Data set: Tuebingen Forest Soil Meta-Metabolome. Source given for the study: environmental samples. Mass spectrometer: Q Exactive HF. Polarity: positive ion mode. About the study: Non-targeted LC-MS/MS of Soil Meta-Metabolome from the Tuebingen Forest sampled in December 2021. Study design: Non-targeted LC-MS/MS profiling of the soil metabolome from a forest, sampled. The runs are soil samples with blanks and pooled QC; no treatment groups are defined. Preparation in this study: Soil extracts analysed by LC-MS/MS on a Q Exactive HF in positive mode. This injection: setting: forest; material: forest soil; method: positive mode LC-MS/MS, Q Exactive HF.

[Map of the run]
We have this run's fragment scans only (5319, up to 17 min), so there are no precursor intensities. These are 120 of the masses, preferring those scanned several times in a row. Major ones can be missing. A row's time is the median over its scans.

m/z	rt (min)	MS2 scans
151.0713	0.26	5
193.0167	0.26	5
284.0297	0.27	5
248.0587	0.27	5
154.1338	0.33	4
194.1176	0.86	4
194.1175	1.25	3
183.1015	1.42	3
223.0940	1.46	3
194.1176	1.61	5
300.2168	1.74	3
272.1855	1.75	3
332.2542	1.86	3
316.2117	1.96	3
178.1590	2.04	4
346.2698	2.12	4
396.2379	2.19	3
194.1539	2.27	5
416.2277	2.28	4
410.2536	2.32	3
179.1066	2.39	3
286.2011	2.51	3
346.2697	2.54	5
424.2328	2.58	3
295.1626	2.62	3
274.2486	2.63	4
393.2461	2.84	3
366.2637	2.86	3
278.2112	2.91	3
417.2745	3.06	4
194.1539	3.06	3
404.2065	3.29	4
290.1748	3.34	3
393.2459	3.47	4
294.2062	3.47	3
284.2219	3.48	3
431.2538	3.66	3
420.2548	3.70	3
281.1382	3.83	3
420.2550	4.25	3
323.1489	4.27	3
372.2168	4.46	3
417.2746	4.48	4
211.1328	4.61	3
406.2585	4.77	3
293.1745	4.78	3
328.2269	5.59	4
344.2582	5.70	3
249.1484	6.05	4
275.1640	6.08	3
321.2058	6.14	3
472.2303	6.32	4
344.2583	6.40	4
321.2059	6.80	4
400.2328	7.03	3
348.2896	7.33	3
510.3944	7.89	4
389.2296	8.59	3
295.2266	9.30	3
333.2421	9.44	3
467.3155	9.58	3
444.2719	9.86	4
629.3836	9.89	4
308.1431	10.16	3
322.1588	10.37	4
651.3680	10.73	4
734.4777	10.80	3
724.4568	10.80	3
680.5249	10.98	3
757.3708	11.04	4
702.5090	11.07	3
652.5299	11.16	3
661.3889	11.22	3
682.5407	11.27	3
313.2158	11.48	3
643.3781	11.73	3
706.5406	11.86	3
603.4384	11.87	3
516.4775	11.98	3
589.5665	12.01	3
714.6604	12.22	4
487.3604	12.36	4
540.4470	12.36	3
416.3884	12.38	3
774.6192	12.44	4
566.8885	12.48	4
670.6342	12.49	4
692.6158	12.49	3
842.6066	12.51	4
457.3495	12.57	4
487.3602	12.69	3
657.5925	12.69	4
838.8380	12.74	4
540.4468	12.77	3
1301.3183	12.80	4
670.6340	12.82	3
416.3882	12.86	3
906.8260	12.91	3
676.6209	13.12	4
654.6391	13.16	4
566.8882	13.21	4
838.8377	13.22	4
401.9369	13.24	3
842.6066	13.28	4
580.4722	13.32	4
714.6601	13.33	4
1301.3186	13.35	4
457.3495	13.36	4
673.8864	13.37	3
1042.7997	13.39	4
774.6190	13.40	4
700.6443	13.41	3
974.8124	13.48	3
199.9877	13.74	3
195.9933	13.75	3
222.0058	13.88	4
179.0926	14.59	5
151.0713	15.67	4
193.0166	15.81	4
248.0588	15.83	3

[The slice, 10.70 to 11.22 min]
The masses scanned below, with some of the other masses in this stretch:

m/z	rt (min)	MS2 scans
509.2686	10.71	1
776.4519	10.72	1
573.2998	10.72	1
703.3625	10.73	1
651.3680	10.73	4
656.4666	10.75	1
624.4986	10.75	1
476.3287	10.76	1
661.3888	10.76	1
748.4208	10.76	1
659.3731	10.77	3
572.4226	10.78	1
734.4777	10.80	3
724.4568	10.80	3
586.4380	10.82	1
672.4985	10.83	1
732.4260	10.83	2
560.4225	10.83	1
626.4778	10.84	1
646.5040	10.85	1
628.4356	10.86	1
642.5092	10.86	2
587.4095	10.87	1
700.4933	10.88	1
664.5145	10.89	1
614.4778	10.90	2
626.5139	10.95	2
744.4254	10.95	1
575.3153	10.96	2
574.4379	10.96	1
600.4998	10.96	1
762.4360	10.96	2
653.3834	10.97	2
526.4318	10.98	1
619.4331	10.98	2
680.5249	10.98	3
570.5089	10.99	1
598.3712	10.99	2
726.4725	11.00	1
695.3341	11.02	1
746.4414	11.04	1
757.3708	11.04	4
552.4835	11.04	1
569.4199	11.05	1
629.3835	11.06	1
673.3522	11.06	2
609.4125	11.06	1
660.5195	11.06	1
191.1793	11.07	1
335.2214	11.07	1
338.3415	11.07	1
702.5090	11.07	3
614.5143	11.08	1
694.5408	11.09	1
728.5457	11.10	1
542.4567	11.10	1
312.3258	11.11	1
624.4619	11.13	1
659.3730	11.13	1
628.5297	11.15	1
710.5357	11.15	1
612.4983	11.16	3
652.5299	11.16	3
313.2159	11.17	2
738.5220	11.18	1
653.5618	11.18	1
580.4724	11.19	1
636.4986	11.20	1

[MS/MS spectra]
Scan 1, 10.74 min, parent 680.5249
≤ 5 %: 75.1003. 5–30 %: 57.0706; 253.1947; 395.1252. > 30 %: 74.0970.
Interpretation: Assigned ions: 253.1947 C19H25+, 57.0706 C4H9+. Best ion formula, uncertain: C43H70NO5+. (p = 0.53)

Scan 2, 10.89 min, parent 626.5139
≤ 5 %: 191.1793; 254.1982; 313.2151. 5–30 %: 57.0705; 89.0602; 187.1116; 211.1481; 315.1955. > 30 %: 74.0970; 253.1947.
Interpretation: Composition C40H68NO4+; not identified further. (p = 0.96)

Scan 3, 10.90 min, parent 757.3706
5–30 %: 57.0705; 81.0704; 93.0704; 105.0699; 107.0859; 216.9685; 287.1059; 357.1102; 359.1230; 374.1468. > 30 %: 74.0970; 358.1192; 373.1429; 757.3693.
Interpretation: Fragments with one fitting formula: 107.0859 C8H11+, 105.0699 C8H9+, 93.0704 C7H9+, 81.0704 C6H9+, 74.0970 C4H12N+. Formula: undetermined. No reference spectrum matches.

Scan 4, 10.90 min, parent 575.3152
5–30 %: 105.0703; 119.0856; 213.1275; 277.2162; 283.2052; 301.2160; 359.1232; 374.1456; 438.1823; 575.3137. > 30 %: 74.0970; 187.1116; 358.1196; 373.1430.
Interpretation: Fragments with one fitting formula: 119.0856 C9H11+, 105.0703 C8H9+, 74.0970 C4H12N+. Formula: undetermined. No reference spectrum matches.

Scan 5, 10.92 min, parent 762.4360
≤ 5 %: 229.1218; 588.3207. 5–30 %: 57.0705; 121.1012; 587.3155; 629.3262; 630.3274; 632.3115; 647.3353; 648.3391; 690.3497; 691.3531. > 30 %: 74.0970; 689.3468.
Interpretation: Fragments with one fitting formula: 74.0970 C4H12N+. Formula: undetermined. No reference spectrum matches.

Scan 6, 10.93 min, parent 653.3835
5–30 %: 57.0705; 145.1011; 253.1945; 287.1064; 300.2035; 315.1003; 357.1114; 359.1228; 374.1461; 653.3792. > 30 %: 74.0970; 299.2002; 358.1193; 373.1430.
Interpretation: Fragments with one fitting formula: 74.0970 C4H12N+. Formula: undetermined. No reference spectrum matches.

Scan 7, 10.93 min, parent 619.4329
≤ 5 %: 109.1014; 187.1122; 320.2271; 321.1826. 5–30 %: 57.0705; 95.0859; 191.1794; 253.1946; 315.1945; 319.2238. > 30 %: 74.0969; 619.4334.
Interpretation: Best ion formula, uncertain: C38H60NaO5+. Another ion of the same compound would help confirm this. Much of the strong signal is not assigned to this ion.

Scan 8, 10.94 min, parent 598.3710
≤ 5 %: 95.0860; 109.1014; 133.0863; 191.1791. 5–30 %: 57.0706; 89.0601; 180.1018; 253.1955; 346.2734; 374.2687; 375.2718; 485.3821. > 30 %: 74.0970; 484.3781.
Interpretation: Fragments with one fitting formula: 89.0601 C4H9O2+, 74.0970 C4H12N+. Formula: undetermined. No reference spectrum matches.

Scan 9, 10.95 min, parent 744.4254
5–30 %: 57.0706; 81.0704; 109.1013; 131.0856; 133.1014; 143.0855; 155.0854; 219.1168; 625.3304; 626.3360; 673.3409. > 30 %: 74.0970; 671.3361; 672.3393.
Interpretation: Fragments with one fitting formula: 155.0854 C12H11+, 143.0855 C11H11+, 109.1013 C8H13+, 81.0704 C6H9+, 74.0970 C4H12N+. Formula: undetermined. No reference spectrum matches.

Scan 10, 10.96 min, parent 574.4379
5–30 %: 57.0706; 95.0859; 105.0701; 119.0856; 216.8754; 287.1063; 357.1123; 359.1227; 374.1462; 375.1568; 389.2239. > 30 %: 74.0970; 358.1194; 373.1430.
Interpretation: Fragments with one fitting formula: 119.0856 C9H11+, 105.0701 C8H9+, 95.0859 C7H11+, 74.0970 C4H12N+. Formula: undetermined. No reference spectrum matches.

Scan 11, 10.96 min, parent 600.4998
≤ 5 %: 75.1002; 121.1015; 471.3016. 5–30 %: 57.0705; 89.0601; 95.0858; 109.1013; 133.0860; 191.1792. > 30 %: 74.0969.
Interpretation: Composition C38H66NO4+; not identified further. (p = 0.98)

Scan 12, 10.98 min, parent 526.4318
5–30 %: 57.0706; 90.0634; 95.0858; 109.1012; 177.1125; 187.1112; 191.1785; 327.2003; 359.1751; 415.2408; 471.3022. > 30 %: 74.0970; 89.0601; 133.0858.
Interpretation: Assigned ions: 187.1112 C13H15O+, 109.1012 C8H13+, 95.0858 C7H11+, 57.0706 C4H9+. Best ion formula, uncertain: C27H60NO8+. (p = 0.62)

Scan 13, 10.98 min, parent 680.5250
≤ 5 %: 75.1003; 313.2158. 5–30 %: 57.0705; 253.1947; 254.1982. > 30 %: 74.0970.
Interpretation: Best ion formula, uncertain: C43H70NO5+. (p = 0.53)

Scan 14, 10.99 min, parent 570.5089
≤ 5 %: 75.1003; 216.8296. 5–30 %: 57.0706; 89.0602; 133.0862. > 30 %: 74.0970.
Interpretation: Fragments with one fitting formula: 89.0602 C4H9O2+, 74.0970 C4H12N+. Possible markers: 89.0602 (polyethylene glycol unit). Formula: undetermined. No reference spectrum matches.

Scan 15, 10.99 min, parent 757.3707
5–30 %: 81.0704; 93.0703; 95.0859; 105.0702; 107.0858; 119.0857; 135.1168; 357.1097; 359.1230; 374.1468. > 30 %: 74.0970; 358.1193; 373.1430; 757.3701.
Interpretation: Fragments with one fitting formula: 107.0858 C8H11+, 105.0702 C8H9+, 93.0703 C7H9+, 81.0704 C6H9+, 74.0970 C4H12N+. Formula: undetermined. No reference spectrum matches.

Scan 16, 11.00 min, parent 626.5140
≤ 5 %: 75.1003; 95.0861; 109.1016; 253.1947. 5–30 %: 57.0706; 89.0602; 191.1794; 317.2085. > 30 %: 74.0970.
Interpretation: Composition C40H68NO4+; not identified further. (p = 0.96)

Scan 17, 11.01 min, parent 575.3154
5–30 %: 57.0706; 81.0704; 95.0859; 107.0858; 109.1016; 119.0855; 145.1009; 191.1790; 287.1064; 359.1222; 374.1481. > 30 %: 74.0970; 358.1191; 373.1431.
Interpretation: Fragments with one fitting formula: 119.0855 C9H11+, 109.1016 C8H13+, 95.0859 C7H11+, 81.0704 C6H9+, 74.0970 C4H12N+. Formula: undetermined. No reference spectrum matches.

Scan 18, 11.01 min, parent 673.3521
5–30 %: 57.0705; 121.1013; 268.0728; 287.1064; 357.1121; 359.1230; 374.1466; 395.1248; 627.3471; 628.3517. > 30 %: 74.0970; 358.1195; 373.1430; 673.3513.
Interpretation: Neutral losses: CH2O2 to 627.3471. Fragments with one fitting formula: 74.0970 C4H12N+. Formula: undetermined. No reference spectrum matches.

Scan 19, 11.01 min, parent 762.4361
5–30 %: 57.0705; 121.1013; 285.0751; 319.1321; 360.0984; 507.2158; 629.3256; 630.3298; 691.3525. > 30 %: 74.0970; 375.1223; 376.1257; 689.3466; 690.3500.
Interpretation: Fragments with one fitting formula: 74.0970 C4H12N+. Formula: undetermined. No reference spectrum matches.

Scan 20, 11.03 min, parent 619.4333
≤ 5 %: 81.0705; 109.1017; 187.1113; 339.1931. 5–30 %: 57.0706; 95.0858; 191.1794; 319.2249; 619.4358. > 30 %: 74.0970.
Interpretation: Fragments with one fitting formula: 95.0858 C7H11+, 74.0970 C4H12N+. Formula: undetermined. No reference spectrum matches.

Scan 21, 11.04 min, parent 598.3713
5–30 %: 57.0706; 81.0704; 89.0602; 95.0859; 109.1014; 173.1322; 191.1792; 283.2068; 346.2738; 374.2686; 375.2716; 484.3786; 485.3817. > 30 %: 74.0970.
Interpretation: Fragments with one fitting formula: 109.1014 C8H13+, 95.0859 C7H11+, 89.0602 C4H9O2+, 81.0704 C6H9+, 74.0970 C4H12N+. Formula: undetermined. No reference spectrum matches.

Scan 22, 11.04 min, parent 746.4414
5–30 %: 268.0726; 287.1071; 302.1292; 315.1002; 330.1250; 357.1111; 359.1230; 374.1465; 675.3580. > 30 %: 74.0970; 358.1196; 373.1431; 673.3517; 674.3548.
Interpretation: Fragments with one fitting formula: 74.0970 C4H12N+. Tentative formulas, best first: C34H65N3NaO13+, score 0.20. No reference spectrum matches.

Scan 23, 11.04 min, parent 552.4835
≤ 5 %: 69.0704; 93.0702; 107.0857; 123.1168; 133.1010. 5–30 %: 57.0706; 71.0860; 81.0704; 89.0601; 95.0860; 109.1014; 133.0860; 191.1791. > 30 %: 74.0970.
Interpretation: Composition C30H66NO7+; not identified further. (p = 0.93) Class: Organooxygen compounds. This scan alone may not settle the call.

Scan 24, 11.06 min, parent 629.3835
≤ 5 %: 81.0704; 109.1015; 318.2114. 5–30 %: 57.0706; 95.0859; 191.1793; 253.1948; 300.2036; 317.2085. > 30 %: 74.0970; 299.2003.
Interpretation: Best ion formula, uncertain: C40H53O6+. Another ion of the same compound would help confirm this.

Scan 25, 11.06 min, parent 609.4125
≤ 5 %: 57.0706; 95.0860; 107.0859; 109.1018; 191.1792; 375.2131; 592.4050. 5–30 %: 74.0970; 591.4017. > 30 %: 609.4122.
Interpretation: Best ion formula, uncertain: C36H58NaO6+. Another ion of the same compound would help confirm this.

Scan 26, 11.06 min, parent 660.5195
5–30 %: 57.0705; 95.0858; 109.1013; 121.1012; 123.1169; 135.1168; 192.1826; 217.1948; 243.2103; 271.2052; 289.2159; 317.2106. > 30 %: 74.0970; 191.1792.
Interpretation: Best ion formula, uncertain: C40H70NO6+. Another ion of the same compound would help confirm this. (p = 0.66)

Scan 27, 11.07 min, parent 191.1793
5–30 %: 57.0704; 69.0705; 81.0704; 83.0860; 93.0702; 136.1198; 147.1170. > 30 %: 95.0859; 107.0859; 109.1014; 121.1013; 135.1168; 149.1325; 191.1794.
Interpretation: Fragment formulas: 149.1325 C11H17+, 109.1014 C8H13+, 95.0859 C7H11+. Composition C14H23+; not identified further. (p = 1.00)

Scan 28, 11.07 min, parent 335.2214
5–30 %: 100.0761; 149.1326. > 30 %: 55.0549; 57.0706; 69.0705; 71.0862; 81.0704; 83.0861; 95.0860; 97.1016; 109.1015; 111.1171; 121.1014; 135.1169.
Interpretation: Composition C20H31O4+; not identified further. (p = 1.00)

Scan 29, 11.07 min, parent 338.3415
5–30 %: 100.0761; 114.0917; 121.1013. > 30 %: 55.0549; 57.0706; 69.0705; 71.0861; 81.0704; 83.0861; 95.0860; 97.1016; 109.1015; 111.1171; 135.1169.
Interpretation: C22H44NO+; most likely C22H43NO as [M+H]+. No structure assigned. (p = 0.93)

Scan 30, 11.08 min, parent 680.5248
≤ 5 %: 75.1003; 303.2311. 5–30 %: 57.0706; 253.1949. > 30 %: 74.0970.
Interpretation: Best ion formula, uncertain: C43H70NO5+. (p = 0.53)

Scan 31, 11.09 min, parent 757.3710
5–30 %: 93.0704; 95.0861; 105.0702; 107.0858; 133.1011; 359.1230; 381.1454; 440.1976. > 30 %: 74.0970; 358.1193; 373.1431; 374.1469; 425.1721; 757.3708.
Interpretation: Fragments with one fitting formula: 107.0858 C8H11+, 105.0702 C8H9+, 95.0861 C7H11+, 93.0704 C7H9+. Formula: undetermined. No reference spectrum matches.

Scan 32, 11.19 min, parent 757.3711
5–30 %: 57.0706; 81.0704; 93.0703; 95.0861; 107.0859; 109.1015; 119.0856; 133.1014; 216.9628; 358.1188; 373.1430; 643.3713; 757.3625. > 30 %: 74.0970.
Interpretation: Fragments with one fitting formula: 109.1015 C8H13+, 107.0859 C8H11+, 95.0861 C7H11+, 81.0704 C6H9+, 74.0970 C4H12N+. Formula: undetermined. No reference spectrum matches.

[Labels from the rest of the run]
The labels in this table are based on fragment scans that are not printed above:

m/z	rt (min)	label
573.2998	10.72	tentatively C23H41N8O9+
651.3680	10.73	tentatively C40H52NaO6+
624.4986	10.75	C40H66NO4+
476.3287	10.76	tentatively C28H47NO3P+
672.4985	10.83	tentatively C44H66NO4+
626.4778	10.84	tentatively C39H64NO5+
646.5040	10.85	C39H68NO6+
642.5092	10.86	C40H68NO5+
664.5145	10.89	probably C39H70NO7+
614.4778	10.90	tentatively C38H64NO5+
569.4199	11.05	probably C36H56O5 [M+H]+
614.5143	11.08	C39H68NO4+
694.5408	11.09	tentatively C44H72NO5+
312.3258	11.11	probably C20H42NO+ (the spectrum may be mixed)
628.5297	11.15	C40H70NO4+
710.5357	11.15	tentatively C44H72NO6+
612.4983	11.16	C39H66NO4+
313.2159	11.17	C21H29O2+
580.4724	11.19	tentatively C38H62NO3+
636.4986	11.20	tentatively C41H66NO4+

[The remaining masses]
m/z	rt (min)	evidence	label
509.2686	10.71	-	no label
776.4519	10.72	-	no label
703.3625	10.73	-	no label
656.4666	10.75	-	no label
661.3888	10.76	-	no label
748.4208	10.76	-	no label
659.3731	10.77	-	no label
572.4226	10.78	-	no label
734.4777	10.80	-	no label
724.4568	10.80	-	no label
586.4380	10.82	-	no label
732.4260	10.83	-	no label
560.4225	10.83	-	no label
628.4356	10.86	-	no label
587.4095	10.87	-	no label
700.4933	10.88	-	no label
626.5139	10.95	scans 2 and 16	C40H68NO4+
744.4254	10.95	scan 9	no label
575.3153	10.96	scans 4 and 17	no label
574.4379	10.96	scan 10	no label
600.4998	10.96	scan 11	C38H66NO4+
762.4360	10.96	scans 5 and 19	no label
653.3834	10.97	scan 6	no label
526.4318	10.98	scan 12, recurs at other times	tentatively C27H60NO8+ (perhaps background, or a peak's tail)
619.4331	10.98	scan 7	tentatively C38H60NaO5+ (the spectrum may be mixed)
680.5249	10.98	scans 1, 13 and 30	tentatively C43H70NO5+
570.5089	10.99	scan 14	no label
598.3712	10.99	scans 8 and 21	no label
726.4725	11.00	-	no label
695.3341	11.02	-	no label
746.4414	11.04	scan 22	no label
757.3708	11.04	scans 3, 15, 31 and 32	no label
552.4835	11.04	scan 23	probably C30H66NO7+
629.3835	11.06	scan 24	tentatively C40H53O6+
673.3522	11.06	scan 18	no label
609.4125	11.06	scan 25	tentatively C36H58NaO6+
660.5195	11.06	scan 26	tentatively C40H70NO6+
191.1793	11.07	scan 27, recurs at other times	C14H23+ (perhaps background, or a peak's tail)
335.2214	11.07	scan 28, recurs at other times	C20H31O4+ (perhaps background, or a peak's tail)
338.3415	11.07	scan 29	probably C22H43NO [M+H]+
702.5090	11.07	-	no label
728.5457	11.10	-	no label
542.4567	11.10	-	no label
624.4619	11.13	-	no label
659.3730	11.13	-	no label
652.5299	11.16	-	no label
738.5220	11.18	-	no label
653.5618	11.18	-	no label